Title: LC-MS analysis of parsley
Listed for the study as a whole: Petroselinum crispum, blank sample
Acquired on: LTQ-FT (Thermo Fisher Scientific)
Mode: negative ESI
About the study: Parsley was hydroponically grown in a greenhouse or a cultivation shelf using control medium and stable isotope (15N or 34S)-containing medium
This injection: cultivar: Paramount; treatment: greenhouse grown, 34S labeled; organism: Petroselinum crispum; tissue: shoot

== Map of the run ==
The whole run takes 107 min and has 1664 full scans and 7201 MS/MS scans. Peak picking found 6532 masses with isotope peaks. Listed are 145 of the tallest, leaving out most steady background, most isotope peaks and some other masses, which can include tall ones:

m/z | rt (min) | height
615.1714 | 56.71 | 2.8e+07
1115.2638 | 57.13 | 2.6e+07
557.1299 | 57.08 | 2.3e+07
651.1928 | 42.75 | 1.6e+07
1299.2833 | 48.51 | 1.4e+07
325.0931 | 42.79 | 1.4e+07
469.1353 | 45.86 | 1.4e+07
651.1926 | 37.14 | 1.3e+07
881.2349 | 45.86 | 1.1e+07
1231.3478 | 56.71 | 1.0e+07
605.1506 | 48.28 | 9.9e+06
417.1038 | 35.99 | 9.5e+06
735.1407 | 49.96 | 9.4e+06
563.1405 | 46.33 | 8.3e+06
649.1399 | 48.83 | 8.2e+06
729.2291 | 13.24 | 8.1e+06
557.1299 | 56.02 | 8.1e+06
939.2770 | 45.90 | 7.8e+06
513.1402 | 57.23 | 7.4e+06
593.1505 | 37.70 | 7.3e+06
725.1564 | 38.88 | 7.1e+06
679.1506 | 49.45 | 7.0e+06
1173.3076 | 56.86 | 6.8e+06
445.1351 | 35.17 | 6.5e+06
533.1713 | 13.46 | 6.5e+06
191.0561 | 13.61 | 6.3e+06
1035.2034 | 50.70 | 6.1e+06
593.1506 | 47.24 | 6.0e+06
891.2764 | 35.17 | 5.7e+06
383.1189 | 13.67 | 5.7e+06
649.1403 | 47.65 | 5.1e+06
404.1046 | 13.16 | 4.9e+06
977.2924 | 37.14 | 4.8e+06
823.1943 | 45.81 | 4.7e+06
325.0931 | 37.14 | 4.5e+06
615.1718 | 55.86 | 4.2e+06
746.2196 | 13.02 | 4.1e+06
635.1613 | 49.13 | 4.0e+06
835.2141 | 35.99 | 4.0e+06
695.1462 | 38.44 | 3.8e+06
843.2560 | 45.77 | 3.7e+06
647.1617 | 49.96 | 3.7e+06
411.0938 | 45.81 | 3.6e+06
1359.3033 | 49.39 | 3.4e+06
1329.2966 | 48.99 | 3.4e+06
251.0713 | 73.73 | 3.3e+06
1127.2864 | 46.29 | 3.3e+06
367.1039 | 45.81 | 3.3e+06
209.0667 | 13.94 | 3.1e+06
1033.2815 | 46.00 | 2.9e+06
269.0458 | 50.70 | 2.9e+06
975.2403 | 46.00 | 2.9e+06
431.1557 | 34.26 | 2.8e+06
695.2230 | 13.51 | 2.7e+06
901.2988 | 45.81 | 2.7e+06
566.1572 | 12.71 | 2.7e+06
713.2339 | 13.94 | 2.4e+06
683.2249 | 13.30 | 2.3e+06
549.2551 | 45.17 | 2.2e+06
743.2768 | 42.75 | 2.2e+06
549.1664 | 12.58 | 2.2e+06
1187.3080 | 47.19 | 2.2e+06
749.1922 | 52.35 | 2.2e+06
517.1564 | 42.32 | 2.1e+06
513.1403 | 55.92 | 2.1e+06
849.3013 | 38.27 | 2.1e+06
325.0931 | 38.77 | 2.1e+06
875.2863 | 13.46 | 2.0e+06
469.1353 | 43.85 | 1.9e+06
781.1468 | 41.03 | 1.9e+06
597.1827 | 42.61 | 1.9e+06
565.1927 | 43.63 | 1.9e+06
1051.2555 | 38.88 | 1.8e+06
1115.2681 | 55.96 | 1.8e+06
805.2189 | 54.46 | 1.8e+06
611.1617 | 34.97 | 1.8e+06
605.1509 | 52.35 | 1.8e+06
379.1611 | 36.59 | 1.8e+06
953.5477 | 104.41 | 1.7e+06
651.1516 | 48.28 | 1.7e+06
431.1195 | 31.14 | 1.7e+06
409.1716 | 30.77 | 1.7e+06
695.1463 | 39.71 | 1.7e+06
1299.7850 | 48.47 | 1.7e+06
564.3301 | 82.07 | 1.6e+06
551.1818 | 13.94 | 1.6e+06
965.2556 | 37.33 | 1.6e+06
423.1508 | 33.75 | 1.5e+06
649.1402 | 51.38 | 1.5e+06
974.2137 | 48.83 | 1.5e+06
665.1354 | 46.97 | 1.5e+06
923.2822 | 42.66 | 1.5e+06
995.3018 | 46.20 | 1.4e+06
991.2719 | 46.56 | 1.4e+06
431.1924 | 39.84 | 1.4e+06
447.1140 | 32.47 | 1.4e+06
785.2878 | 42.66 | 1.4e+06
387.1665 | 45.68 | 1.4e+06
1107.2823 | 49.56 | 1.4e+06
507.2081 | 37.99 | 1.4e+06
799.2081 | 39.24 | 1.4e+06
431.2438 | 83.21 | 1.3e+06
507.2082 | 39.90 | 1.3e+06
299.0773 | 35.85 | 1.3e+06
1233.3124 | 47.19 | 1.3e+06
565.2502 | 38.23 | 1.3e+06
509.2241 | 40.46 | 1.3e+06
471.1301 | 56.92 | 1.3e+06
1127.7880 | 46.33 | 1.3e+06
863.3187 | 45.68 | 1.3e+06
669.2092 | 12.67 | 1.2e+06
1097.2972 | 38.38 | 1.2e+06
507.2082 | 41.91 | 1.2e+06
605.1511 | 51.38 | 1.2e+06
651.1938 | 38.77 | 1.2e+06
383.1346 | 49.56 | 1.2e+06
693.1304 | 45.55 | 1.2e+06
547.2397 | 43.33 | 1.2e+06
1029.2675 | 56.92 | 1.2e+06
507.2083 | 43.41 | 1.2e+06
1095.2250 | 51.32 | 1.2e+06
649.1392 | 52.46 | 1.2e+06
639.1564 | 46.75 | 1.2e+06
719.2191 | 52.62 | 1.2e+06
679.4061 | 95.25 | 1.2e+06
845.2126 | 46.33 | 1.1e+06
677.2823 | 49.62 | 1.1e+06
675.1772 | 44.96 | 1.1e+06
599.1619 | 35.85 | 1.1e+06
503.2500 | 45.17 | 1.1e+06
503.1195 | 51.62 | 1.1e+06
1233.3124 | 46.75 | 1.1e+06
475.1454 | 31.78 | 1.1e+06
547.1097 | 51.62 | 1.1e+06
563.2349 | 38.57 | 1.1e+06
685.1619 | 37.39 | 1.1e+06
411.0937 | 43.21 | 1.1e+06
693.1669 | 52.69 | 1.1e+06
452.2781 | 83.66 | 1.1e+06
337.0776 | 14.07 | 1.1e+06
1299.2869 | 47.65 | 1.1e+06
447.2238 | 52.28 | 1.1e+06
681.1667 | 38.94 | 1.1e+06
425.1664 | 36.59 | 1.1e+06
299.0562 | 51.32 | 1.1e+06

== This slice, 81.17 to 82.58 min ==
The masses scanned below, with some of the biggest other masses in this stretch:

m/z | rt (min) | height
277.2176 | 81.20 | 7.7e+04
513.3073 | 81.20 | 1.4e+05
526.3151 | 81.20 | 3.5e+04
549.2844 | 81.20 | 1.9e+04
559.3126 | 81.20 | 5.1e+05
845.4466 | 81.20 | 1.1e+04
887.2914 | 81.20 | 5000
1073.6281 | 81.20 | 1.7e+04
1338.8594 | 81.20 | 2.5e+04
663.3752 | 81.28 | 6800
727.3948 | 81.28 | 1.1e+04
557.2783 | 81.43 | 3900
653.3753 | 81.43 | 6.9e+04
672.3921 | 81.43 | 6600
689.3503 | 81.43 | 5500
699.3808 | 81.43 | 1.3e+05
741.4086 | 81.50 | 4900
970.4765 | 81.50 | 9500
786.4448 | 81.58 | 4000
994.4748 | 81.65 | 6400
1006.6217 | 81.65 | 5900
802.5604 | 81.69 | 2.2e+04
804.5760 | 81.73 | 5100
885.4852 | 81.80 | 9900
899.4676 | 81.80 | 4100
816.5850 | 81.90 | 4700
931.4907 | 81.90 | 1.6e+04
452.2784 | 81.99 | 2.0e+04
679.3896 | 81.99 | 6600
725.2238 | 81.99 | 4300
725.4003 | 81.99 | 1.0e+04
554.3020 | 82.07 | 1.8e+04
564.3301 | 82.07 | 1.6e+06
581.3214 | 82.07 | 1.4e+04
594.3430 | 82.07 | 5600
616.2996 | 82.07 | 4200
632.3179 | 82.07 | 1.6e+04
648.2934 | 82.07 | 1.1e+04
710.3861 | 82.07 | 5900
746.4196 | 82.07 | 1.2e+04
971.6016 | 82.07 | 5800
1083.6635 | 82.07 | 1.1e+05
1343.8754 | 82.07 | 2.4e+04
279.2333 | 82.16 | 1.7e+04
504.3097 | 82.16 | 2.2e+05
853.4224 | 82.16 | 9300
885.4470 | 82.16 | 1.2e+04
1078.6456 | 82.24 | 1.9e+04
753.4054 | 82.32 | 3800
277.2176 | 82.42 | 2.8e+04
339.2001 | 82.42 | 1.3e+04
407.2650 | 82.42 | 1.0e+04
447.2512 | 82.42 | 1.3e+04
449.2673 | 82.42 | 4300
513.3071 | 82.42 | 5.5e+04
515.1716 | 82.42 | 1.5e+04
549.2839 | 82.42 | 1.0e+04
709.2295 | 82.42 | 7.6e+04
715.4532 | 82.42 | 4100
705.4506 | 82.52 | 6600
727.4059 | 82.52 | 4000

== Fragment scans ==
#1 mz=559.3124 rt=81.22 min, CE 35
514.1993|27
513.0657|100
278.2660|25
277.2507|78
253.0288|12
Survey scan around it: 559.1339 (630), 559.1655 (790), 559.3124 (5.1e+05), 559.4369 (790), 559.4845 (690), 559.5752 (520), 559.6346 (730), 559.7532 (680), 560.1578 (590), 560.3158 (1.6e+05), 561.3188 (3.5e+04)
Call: Ion formula probably C28H47O11-. This scan alone may not settle the call. Much of the strong signal is not assigned to this ion.

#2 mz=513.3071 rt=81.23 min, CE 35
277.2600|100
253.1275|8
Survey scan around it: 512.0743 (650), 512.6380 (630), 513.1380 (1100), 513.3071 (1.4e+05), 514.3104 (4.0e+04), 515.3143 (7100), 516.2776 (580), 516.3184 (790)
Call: Comes out with scan 1, and the two masses fit one molecule, C27H46O9, as [M+HCOO]- there and [M-H]- here. That would make the ion C27H45O9-.

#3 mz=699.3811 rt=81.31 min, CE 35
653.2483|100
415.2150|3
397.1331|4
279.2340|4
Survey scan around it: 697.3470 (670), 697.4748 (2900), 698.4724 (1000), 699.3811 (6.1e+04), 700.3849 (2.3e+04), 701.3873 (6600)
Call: Ion formula probably C32H59O16-. Much of the strong signal is not assigned to this ion.

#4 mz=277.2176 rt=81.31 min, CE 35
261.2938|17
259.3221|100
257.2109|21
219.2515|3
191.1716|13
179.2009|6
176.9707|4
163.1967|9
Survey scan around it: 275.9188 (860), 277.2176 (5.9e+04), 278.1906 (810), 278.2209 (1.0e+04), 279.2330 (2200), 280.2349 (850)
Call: Ion formula probably C18H29O2-. This scan alone may not settle the call. Much of the strong signal is not assigned to this ion.

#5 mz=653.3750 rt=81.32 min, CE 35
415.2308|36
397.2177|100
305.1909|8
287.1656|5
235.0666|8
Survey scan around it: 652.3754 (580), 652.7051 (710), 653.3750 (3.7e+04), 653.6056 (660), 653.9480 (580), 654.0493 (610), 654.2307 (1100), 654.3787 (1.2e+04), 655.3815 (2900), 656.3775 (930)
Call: Elutes with scan 3, and together they fit one molecule, C31H58O14, as [M+HCOO]- there and [M-H]- here. The ion is then C31H57O14-.

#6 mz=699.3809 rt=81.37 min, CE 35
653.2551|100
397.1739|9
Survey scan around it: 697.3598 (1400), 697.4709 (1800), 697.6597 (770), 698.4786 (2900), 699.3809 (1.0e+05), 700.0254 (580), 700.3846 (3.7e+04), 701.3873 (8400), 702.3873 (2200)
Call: Ion formula probably C32H59O16-. This ion alone may not settle the call. Much of the strong signal is not assigned to this ion.

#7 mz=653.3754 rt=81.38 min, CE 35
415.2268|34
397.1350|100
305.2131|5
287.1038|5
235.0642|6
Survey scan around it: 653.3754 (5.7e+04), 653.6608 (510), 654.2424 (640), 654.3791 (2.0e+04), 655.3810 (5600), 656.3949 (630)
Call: Elutes with scan 3, and the two masses fit one molecule, C31H58O14, as [M+HCOO]- there and [M-H]- here. That would make the ion C31H57O14-.
Peak formulas, by exact mass:
- 305.2131 C19H29O3-
- 397.1350 C15H25O12-

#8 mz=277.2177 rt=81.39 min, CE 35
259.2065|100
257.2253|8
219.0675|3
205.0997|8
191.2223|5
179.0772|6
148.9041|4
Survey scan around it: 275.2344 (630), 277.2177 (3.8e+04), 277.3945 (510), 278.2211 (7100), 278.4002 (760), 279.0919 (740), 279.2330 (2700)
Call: Likely formula C18H30O2 ([M-H]-, ion C18H29O2-).
Peak formulas, by exact mass:
- 259.2065 C18H27O- (H2O lost)

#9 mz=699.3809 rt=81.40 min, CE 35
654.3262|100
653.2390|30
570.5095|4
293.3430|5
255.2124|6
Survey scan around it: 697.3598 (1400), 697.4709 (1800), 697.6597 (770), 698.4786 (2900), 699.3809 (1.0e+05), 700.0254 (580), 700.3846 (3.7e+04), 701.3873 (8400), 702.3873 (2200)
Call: Ion formula probably C32H59O16-. This ion alone may not settle the call. Much of the strong signal is not assigned to this ion.

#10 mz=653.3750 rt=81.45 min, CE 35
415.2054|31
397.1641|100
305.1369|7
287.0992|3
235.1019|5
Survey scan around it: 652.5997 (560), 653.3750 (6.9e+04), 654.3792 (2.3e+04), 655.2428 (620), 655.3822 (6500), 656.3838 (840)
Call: Elutes with scan 3, and together they fit one molecule, C31H58O14, as [M+HCOO]- there and [M-H]- here. So this ion is probably C31H57O14-.

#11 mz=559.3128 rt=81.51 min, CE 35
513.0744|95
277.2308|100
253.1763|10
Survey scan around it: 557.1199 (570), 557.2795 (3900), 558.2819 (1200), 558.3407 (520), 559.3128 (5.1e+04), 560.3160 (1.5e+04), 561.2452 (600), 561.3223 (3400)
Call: Ion formula probably C28H47O11-. This scan alone may not settle the call. Much of the strong signal is not assigned to this ion.

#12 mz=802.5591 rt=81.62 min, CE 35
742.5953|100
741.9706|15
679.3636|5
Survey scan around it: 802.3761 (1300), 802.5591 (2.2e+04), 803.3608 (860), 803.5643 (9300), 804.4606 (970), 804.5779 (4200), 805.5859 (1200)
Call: Ion formula probably C43H81NO10P-. Much of the strong signal is not assigned to this ion.

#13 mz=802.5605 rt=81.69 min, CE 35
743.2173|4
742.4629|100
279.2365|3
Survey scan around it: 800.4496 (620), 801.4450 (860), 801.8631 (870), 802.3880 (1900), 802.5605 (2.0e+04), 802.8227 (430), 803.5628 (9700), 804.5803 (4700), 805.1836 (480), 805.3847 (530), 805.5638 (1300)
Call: The ion is C43H81NO10P-. Much of the strong signal is not assigned to this ion.

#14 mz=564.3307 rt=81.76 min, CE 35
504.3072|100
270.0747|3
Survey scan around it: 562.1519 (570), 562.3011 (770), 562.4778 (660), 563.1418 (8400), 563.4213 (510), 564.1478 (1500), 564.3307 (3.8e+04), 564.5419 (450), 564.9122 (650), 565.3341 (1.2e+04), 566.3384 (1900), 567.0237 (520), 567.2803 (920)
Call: Ion formula probably C27H51NO9P-. This scan alone may not settle the call.

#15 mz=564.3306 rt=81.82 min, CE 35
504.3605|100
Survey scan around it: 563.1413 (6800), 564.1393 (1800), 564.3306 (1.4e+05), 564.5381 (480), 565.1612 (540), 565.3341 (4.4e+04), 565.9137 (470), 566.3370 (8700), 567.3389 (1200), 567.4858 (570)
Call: Ion formula probably C27H51NO9P-. This scan alone may not settle the call. Much of the strong signal is not assigned to this ion.

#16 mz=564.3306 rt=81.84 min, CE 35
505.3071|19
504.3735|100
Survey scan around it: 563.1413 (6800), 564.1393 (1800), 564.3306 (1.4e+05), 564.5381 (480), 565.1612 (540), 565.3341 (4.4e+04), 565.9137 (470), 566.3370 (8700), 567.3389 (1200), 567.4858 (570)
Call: Ion formula probably C27H51NO9P-. This scan alone may not settle the call. Much of the strong signal is not assigned to this ion.

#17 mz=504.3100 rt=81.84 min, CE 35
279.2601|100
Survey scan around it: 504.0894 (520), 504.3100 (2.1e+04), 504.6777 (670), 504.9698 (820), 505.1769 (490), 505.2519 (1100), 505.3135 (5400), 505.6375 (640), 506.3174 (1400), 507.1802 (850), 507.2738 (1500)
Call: Ion formula probably C25H47NO7P-. This ion alone may not settle the call.

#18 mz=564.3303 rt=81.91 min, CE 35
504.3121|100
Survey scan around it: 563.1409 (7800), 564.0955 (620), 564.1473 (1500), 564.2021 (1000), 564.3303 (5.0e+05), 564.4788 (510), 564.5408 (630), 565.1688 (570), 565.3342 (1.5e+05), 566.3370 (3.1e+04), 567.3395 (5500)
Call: Ion formula probably C27H51NO9P-. This scan alone may not settle the call.

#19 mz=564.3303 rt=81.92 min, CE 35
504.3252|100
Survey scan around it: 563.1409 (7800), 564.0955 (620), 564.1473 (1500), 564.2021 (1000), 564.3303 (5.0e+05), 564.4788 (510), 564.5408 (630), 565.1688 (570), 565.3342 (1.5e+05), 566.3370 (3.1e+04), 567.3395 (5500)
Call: Ion formula probably C27H51NO9P-. This scan alone may not settle the call.

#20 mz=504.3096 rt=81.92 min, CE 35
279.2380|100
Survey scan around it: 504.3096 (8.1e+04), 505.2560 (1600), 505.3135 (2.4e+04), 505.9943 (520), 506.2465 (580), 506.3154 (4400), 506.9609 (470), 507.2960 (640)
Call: Ion formula probably C25H47NO7P-. This ion alone may not settle the call.

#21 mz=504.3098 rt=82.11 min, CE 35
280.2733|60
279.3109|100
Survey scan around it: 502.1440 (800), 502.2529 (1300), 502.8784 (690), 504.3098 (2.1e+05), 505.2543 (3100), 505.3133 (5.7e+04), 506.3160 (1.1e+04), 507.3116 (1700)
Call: Ion formula probably C25H47NO7P-. This ion alone may not settle the call.

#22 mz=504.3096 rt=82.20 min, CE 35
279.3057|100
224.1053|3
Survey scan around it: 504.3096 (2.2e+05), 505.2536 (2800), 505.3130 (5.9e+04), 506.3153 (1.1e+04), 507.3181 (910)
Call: Ion formula probably C25H47NO7P-. This ion alone may not settle the call.
Peak formulas, by exact mass:
- 279.3057 C20H39-

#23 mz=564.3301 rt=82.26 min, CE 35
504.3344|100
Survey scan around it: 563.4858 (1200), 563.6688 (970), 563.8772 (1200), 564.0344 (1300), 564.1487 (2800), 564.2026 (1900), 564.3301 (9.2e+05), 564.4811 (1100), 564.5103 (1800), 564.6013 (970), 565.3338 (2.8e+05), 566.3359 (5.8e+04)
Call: Ion formula probably C27H51NO9P-. This scan alone may not settle the call.

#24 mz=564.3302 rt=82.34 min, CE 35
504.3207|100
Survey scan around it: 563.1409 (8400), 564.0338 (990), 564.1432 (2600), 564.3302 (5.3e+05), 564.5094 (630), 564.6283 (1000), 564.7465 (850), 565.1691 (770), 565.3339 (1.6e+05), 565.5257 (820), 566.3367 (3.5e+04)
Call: The ion is C27H51NO9P-. Class: Glycerophospholipids. This scan alone may not settle the call.

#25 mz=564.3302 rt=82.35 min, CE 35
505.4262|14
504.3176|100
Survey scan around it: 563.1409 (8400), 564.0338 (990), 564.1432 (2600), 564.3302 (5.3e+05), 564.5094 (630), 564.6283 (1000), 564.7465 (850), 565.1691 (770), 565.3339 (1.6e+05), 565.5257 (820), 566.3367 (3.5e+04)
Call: The ion is C27H51NO9P-.

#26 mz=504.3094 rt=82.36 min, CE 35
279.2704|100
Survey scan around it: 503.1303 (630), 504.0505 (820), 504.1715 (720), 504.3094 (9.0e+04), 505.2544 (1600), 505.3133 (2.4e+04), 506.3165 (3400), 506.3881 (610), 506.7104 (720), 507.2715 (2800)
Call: Ion formula probably C25H47NO7P-. This ion alone may not settle the call.
Peak formulas, by exact mass:
- 279.2704 C19H35O-

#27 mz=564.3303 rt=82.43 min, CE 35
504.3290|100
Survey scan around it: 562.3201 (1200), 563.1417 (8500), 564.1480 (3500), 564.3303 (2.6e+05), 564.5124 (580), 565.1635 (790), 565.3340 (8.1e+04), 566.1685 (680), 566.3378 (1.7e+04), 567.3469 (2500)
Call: Ion formula probably C27H51NO9P-. This scan alone may not settle the call.

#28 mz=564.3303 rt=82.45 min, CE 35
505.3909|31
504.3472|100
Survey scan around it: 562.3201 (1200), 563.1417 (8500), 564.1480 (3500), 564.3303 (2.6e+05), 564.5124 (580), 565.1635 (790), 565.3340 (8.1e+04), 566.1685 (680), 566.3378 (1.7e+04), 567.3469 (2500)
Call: Ion formula probably C27H51NO9P-. This scan alone may not settle the call.

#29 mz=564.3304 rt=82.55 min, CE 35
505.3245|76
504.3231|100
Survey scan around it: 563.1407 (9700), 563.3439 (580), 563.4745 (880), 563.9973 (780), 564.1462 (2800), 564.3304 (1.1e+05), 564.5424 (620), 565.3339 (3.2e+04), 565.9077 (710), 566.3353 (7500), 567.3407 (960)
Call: Ion formula probably C27H51NO9P-. This scan alone may not settle the call.

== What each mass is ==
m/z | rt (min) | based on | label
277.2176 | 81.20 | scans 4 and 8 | probably C18H30O2 [M-H]-
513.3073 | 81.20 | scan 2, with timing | probably [M-H]- of the molecule that gives 559.3126 (tentatively C27H46O9)
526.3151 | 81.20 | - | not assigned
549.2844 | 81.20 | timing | probably [M+Cl]- of the molecule that gives 559.3126 (tentatively C27H46O9)
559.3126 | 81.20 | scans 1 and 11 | tentatively C28H47O11- (the spectrum may be mixed), which with 513.3073 and 549.2844 fits [M+HCOO]- of C27H46O9
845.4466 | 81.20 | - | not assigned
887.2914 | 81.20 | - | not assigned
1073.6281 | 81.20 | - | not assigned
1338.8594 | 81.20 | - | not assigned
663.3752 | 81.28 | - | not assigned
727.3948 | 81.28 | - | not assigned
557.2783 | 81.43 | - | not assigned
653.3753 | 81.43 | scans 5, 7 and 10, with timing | probably [M-H]- of the molecule that gives 699.3808 (tentatively C31H58O14)
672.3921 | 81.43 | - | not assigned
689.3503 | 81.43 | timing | probably [M+Cl]- of the molecule that gives 699.3808 (tentatively C31H58O14)
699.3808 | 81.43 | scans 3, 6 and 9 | tentatively C32H59O16- (the spectrum may be mixed), which with 653.3753 and 689.3503 fits [M+HCOO]- of C31H58O14
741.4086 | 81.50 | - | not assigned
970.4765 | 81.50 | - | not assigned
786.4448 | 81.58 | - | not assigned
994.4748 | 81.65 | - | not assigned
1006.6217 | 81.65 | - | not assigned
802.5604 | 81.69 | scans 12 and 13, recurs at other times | tentatively C43H81NO10P- (the spectrum may be mixed) (perhaps background, or a peak's tail)
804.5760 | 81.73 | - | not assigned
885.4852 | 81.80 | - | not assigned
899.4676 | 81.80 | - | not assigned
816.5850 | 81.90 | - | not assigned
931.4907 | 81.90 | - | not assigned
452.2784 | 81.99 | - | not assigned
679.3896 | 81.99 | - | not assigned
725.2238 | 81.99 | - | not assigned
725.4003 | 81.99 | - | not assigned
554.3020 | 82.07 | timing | probably [M+Cl]- of the molecule that gives 564.3301 (tentatively C26H50NO7P)
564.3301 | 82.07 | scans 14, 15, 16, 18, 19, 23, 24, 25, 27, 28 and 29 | tentatively C27H51NO9P-, which with 554.3020, 581.3214 and 632.3179 fits [M+HCOO]- of C26H50NO7P
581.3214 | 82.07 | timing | probably [M+NO3]- of the molecule that gives 564.3301 (tentatively C26H50NO7P)
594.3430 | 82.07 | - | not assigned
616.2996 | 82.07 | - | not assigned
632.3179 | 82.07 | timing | probably [M+HCOO+HCOONa]- of the molecule that gives 564.3301 (tentatively C26H50NO7P)
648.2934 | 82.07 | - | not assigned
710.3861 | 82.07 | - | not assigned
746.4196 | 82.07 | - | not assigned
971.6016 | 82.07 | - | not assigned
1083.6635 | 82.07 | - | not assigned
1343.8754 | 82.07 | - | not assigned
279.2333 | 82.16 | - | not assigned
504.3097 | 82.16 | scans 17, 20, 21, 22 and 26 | tentatively C25H47NO7P-
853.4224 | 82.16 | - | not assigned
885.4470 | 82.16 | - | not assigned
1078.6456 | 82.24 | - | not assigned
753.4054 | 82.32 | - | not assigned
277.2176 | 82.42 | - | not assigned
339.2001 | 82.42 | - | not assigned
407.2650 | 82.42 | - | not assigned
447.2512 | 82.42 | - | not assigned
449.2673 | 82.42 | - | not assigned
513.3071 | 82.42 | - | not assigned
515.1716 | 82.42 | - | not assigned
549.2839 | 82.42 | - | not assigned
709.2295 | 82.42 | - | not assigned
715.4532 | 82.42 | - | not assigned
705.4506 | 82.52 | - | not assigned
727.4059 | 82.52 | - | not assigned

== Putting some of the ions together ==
- At 81.20 min, 3 masses probably come from one molecule, C27H46O9: 559.3126 [M+HCOO]-, 513.3073 [M-H]- and 549.2844 [M+Cl]-.
- At 81.43 min, 3 masses probably come from one molecule, C31H58O14: 699.3808 [M+HCOO]-, 653.3753 [M-H]- and 689.3503 [M+Cl]-.
- At 82.07 min, 4 masses probably come from one molecule, C26H50NO7P: 564.3301 [M+HCOO]-, 554.3020 [M+Cl]-, 581.3214 [M+NO3]- and 632.3179 [M+HCOO+HCOONa]-.